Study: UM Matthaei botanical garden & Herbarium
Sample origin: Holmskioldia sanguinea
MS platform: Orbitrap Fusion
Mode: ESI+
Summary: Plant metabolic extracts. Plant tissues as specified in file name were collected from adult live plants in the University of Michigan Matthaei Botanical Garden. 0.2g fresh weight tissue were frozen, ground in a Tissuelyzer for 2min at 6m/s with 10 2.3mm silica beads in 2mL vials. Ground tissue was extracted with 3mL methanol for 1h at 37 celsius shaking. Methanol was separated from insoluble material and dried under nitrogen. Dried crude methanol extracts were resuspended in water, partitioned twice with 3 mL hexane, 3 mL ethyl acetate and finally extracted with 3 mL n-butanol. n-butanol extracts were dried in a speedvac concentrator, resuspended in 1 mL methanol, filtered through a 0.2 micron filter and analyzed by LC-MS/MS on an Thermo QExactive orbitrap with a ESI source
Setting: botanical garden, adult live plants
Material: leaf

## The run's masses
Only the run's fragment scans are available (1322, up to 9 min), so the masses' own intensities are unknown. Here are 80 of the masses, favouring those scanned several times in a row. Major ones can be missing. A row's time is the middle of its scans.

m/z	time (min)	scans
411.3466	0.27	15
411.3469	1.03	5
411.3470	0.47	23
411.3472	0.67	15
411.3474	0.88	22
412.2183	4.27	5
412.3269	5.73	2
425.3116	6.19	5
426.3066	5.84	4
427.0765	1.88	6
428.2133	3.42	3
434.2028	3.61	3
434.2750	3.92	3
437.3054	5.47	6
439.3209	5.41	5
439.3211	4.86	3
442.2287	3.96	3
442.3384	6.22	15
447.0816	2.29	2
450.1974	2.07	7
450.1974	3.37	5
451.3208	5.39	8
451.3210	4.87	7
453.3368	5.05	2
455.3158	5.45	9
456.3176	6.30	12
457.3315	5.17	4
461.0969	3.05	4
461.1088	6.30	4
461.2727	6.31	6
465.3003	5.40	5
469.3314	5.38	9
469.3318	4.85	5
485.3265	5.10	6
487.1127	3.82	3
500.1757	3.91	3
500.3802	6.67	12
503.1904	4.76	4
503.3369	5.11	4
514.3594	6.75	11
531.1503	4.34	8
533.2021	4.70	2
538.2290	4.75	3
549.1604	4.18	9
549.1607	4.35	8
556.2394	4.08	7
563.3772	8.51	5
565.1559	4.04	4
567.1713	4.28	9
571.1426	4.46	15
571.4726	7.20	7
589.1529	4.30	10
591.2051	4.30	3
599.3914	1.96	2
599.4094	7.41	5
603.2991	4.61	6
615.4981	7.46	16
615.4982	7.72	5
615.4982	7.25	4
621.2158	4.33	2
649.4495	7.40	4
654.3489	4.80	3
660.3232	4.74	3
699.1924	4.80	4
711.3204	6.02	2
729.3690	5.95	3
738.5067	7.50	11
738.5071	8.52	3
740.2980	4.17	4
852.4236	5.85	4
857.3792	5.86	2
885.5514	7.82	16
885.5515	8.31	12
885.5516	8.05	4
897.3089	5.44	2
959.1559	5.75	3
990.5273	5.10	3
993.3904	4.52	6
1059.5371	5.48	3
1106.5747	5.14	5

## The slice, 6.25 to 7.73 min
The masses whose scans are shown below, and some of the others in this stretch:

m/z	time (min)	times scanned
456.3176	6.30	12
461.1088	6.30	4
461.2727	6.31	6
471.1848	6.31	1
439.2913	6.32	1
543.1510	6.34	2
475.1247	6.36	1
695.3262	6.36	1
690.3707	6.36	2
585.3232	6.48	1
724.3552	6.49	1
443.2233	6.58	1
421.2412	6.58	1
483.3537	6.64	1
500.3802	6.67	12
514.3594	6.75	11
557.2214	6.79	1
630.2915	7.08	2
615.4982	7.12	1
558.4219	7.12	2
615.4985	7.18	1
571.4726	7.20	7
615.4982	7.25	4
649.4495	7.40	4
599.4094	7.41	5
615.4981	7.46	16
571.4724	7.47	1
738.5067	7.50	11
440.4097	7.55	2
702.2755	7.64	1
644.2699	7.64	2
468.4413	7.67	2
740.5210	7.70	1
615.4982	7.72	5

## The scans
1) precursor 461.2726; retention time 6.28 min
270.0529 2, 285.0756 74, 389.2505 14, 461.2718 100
Composition C21H42NaO9+; not identified further. Another ion of the same compound would help confirm this.

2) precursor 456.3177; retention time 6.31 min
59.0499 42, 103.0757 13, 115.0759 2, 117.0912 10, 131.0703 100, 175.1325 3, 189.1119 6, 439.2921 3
Ion C21H46NO9+, likely [M+NH4]+ of C21H42O9; structure open. (p = 0.99). Class: Organooxygen compounds.
Candidates for C21H42O9 [M+NH4]+, with the chance of each: CC(O)COC(C)COC(C)COC(C)COC(C)COC(C)COC(C)C(=O)O (in silico): 0.15; CC(O)COC(C)COC(C)COC(C)COC(C)COC(C)COCCC(=O)O: 0.05; not listed: 0.80
Peaks: 59.0499 = C3H7O+; 103.0757 = C5H11O2+; 117.0912 = C6H13O2+; 131.0703 = C6H11O3+; 189.1119 = C9H17O4+

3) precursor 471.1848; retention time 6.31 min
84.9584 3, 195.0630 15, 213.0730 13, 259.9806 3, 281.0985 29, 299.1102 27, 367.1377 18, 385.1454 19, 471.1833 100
Composition C20H32NaO11+; not identified further. (p = 1.00). Class: Carboxylic acids and derivatives.
Peaks: 195.0630 = C8H12NaO4+; 213.0730 = C8H14NaO5+; 299.1102 = C12H20NaO7+; 367.1377 = C16H24NaO8+; 471.1833 = precursor

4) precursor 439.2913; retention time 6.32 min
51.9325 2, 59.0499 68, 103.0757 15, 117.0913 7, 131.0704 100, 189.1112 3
Appears at about the same time as scan 2, and the two masses fit one molecule, C21H42O9, as [M+NH4]+ there and [M+H]+ here. That would make the ion C21H43O9+.
Candidates for C21H42O9 [M+H]+, with the chance of each: CC(O)COC(C)COC(C)COC(C)COC(C)COC(C)COC(C)C(=O)O (in silico): 0.17; CC(O)COC(C)COC(C)COC(C)COC(C)COC(C)COCCC(=O)O: 0.08; not listed: 0.75
Peaks: 59.0499 = C3H7O+; 103.0757 = C5H11O2+; 117.0913 = C6H13O2+; 131.0704 = C6H11O3+

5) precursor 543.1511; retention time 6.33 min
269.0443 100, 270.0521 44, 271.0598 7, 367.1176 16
Best ion formula, uncertain: C27H27O12+. A better scan would help confirm this. (p = 0.61).
Peaks: 269.0443 = C15H9O5+; 270.0521 = C15H10O5+•; 271.0598 = C15H11O5+; 367.1176 = C21H19O6+

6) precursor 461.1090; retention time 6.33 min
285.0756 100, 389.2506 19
Composition C22H21O11+; not identified further. (p = 0.96).
Peaks: 285.0756 = C16H13O5+

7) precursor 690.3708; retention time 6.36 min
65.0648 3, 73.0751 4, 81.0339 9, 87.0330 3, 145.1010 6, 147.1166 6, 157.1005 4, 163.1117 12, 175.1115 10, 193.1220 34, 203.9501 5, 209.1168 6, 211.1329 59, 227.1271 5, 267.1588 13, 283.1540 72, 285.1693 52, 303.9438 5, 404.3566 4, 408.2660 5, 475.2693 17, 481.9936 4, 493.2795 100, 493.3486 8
Ion C33H56NO14+, likely [M+NH4]+ of C33H52O14; structure open. (p = 0.97).
Peaks: 81.0339 = C5H5O+; 145.1010 = C11H13+; 147.1166 = C11H15+; 163.1117 = C11H15O+; 175.1115 = C12H15O+; 193.1220 = C12H17O2+; 209.1168 = C12H17O3+; 211.1329 = C12H19O3+; 267.1588 = C15H23O4+; 283.1540 = C15H23O5+; 285.1693 = C15H25O5+; 493.2795 = C27H41O8+

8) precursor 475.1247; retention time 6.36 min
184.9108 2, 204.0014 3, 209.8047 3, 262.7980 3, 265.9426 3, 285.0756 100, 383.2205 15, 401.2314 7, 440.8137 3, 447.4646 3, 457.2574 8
Ranked ion formulas (unconfirmed): C23H23O11+, score 0.23.

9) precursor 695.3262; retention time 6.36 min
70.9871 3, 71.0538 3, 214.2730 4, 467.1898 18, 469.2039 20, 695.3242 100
Appears at about the same time as scan 7, and the two masses fit one molecule, C33H52O14, as [M+NH4]+ there and [M+Na]+ here. The ion is then C33H52NaO14+.
Peaks: 467.1898 = C21H32NaO10+; 469.2039 = C21H34NaO10+; 695.3242 = precursor

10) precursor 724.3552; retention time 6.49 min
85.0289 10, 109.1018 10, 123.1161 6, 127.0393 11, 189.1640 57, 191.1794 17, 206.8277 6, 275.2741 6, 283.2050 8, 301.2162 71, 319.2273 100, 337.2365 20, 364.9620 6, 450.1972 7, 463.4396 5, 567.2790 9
Small ions: 127.0393 C6H7O3+, 109.1018 C8H13+, 85.0289 C4H5O2+.

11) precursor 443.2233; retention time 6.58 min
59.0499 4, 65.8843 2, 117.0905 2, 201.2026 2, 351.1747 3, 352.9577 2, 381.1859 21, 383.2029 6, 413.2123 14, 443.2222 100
Best ion formula, uncertain: C16H32N6NaO7+. (p = 0.66).
Peaks: 59.0499 = C3H7O+; 117.0905 = C6H13O2+; 351.1747 = C13H24N6NaO4+ (loss of C3H8O3); 381.1859 = C14H26N6NaO5+ (loss of C2H6O2); 383.2029 = C14H28N6NaO5+ (loss of C2H4O2); 413.2123 = C15H30N6NaO6+ (loss of CH2O); 443.2222 = precursor

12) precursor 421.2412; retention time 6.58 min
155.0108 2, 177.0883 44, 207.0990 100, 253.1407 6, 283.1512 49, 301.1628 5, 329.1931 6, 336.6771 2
Likely COCOCN(COC)c1nc(N(COC)COC)nc(N(COC)COC)n1 (C16H32N6O7, [M+H]+). (p = 0.75). Class: Organonitrogen compounds.
Candidates for C16H32N6O7 [M+H]+, with the chance of each: COCOCN(COC)c1nc(N(COC)COC)nc(N(COC)COC)n1: 0.75; not listed: 0.25
Peaks: 253.1407 = C9H21N2O6+; 283.1512 = C10H23N2O7+; 301.1628 = C11H21N6O4+; 329.1931 = C13H25N6O4+ (loss of C3H8O3)

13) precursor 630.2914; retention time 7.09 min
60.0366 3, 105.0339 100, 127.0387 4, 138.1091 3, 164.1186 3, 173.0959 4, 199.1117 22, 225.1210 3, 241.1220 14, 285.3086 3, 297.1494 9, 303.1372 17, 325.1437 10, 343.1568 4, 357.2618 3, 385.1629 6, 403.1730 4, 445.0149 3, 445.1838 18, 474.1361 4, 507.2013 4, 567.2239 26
Ion C33H44NO11+, likely [M+NH4]+ of C33H40O11; structure open. (p = 0.92).
Peaks: 105.0339 = C7H5O+; 127.0387 = C6H7O3+; 173.0959 = C12H13O+; 199.1117 = C14H15O+; 241.1220 = C16H17O2+; 297.1494 = C19H21O3+; 325.1437 = C20H21O4+; 567.2239 = C31H35O10+

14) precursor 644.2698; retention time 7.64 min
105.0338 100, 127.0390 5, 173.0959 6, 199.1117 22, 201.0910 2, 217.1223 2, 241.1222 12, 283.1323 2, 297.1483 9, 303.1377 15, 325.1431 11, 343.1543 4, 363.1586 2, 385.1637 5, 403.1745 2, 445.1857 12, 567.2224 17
Best ion formula, uncertain: C31H43NNaO12+. Another ion of the same compound would help confirm this. (p = 0.73).
Peaks: 105.0338 = C7H5O+; 127.0390 = C6H7O3+; 173.0959 = C12H13O+; 199.1117 = C14H15O+; 241.1222 = C16H17O2+; 297.1483 = C19H21O3+; 303.1377 = C21H19O2+; 325.1431 = C20H21O4+; 343.1543 = C20H23O5+; 385.1637 = C20H26NaO6+

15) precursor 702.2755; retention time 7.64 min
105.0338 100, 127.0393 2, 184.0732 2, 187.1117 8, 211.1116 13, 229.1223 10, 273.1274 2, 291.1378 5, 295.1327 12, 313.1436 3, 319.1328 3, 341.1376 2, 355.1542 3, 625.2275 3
Ranked ion formulas (unconfirmed): C35H44NO14+, score 0.25; C33H45NNaO14+, score 0.09.

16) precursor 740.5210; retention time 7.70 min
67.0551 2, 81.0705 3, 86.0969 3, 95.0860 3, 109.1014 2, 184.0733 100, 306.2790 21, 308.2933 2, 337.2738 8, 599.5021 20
Composition C41H75NO8P+; not identified further. (p = 1.00). Class: Glycerophospholipids.
Peaks: 184.0733 = C5H15NO4P+; 306.2790 = C20H36NO+; 337.2738 = C21H37O3+

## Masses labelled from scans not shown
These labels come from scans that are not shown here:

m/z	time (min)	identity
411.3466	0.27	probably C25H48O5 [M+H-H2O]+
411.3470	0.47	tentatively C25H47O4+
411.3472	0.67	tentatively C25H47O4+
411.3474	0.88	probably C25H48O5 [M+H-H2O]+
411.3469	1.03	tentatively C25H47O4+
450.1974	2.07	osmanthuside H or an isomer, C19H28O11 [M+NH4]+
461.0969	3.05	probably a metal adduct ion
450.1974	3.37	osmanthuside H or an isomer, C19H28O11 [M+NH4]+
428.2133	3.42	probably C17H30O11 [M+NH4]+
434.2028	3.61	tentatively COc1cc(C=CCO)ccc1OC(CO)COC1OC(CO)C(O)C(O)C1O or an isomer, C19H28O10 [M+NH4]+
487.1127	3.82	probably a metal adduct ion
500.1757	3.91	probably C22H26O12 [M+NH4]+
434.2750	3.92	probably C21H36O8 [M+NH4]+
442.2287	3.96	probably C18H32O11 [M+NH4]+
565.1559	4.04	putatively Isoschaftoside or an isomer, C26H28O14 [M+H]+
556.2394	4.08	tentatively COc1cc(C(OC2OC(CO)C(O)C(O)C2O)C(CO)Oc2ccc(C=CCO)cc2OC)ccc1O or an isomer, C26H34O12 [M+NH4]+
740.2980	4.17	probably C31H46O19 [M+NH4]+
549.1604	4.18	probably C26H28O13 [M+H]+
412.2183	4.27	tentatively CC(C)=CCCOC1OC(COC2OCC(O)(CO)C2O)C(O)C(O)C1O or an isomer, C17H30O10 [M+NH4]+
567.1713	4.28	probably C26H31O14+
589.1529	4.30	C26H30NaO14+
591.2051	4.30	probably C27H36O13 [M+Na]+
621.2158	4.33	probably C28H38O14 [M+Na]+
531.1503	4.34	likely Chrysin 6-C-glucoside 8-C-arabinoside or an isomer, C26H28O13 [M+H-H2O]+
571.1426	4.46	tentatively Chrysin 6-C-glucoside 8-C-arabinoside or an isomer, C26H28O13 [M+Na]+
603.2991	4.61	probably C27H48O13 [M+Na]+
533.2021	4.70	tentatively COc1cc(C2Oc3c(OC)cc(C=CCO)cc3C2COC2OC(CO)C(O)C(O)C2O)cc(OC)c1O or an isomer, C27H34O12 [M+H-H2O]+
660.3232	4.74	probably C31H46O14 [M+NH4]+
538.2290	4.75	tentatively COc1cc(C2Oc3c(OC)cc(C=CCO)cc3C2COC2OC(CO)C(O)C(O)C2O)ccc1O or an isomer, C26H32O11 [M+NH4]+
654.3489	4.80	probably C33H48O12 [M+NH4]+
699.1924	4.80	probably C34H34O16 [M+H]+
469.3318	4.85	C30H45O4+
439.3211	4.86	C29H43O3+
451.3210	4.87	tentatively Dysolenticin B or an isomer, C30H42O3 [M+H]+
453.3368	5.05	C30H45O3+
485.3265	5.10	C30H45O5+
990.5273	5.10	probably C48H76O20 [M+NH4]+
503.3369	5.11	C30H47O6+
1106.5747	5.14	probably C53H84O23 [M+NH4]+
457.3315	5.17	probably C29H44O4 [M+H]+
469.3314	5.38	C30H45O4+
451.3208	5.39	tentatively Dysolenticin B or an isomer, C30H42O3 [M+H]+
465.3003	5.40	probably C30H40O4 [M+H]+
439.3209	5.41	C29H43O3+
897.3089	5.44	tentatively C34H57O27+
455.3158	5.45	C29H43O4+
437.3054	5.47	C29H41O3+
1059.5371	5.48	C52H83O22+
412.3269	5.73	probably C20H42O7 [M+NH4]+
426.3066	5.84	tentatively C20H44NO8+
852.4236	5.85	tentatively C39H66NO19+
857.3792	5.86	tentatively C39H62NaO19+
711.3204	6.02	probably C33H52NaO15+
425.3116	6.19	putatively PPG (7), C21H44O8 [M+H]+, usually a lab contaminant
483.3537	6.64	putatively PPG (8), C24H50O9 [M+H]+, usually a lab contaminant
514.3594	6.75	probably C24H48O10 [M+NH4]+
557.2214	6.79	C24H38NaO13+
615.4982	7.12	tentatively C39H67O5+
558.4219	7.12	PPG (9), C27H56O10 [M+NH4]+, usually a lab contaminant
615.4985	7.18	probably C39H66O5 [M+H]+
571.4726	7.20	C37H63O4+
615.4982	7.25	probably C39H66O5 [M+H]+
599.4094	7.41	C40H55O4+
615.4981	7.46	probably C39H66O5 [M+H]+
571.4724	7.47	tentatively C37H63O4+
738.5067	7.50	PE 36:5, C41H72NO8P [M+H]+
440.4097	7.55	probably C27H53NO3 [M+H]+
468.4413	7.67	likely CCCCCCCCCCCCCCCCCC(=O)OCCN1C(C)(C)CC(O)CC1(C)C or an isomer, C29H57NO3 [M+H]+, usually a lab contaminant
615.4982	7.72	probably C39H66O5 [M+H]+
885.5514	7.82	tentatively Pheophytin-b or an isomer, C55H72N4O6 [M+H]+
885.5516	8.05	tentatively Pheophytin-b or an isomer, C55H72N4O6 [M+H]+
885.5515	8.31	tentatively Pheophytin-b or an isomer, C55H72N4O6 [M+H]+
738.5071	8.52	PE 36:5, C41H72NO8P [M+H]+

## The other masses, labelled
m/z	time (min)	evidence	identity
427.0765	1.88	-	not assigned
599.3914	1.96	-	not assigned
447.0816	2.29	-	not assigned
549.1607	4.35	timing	probably [M+H]+ of the molecule that gives 531.1503 (likely Chrysin 6-C-glucoside 8-C-arabinoside or an isomer)
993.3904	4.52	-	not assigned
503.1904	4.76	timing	probably [M+H-H2O]+ of the molecule that gives 538.2290 (C26H32O11)
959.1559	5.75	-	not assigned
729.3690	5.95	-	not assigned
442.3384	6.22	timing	probably [M+NH4]+ of the molecule that gives 425.3116 (putatively PPG (7)), usually a lab contaminant
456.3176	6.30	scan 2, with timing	probably [M+NH4]+ of the molecule that gives 439.2913 (C21H42O9)
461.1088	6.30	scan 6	C22H21O11+
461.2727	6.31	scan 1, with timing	probably [M+Na]+ of the molecule that gives 439.2913 (C21H42O9)
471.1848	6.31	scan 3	C20H32NaO11+
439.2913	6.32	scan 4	probably C21H42O9 [M+H]+
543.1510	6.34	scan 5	tentatively C27H27O12+
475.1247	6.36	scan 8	not assigned
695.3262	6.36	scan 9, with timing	probably [M+Na]+ of the molecule that gives 690.3707 (C33H52O14)
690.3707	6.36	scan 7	probably C33H52O14 [M+NH4]+
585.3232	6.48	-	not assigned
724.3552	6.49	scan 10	not assigned
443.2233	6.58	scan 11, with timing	probably [M+Na]+ of the molecule that gives 421.2412 (likely COCOCN(COC)c1nc(N(COC)COC)nc(N(COC)COC)n1), usually a lab contaminant
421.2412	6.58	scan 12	likely COCOCN(COC)c1nc(N(COC)COC)nc(N(COC)COC)n1, C16H32N6O7 [M+H]+, usually a lab contaminant
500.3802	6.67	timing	probably [M+NH4]+ of the molecule that gives 483.3537 (putatively PPG (8)), usually a lab contaminant
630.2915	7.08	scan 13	probably C33H40O11 [M+NH4]+
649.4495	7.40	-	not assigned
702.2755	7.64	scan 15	not assigned
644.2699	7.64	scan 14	tentatively C31H43NNaO12+
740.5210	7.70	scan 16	C41H75NO8P+
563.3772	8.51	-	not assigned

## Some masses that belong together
- At 4.34 min, 2 masses probably come from one molecule, likely Chrysin 6-C-glucoside 8-C-arabinoside or an isomer (C26H28O13): 531.1503 [M+H-H2O]+ and 549.1607 [M+H]+.
- At 4.75 min, 2 masses probably come from one molecule, tentatively COc1cc(C2Oc3c(OC)cc(C=CCO)cc3C2COC2OC(CO)C(O)C(O)C2O)ccc1O or an isomer (C26H32O11): 538.2290 [M+NH4]+ and 503.1904 [M+H-H2O]+.
- At 6.19 min, 2 masses probably come from one molecule, putatively PPG (7) (C21H44O8), usually a lab contaminant: 425.3116 [M+H]+ and 442.3384 [M+NH4]+.
- At 6.32 min, 3 masses probably come from one molecule, C21H42O9: 439.2913 [M+H]+, 461.2727 [M+Na]+ and 456.3176 [M+NH4]+.
- At 6.36 min, 2 masses probably come from one molecule, C33H52O14: 690.3707 [M+NH4]+ and 695.3262 [M+Na]+.
- At 6.58 min, 2 masses probably come from one molecule, likely COCOCN(COC)c1nc(N(COC)COC)nc(N(COC)COC)n1 (C16H32N6O7), usually a lab contaminant: 421.2412 [M+H]+ and 443.2233 [M+Na]+.
- At 6.64 min, 2 masses probably come from one molecule, putatively PPG (8) (C24H50O9), usually a lab contaminant: 483.3537 [M+H]+ and 500.3802 [M+NH4]+.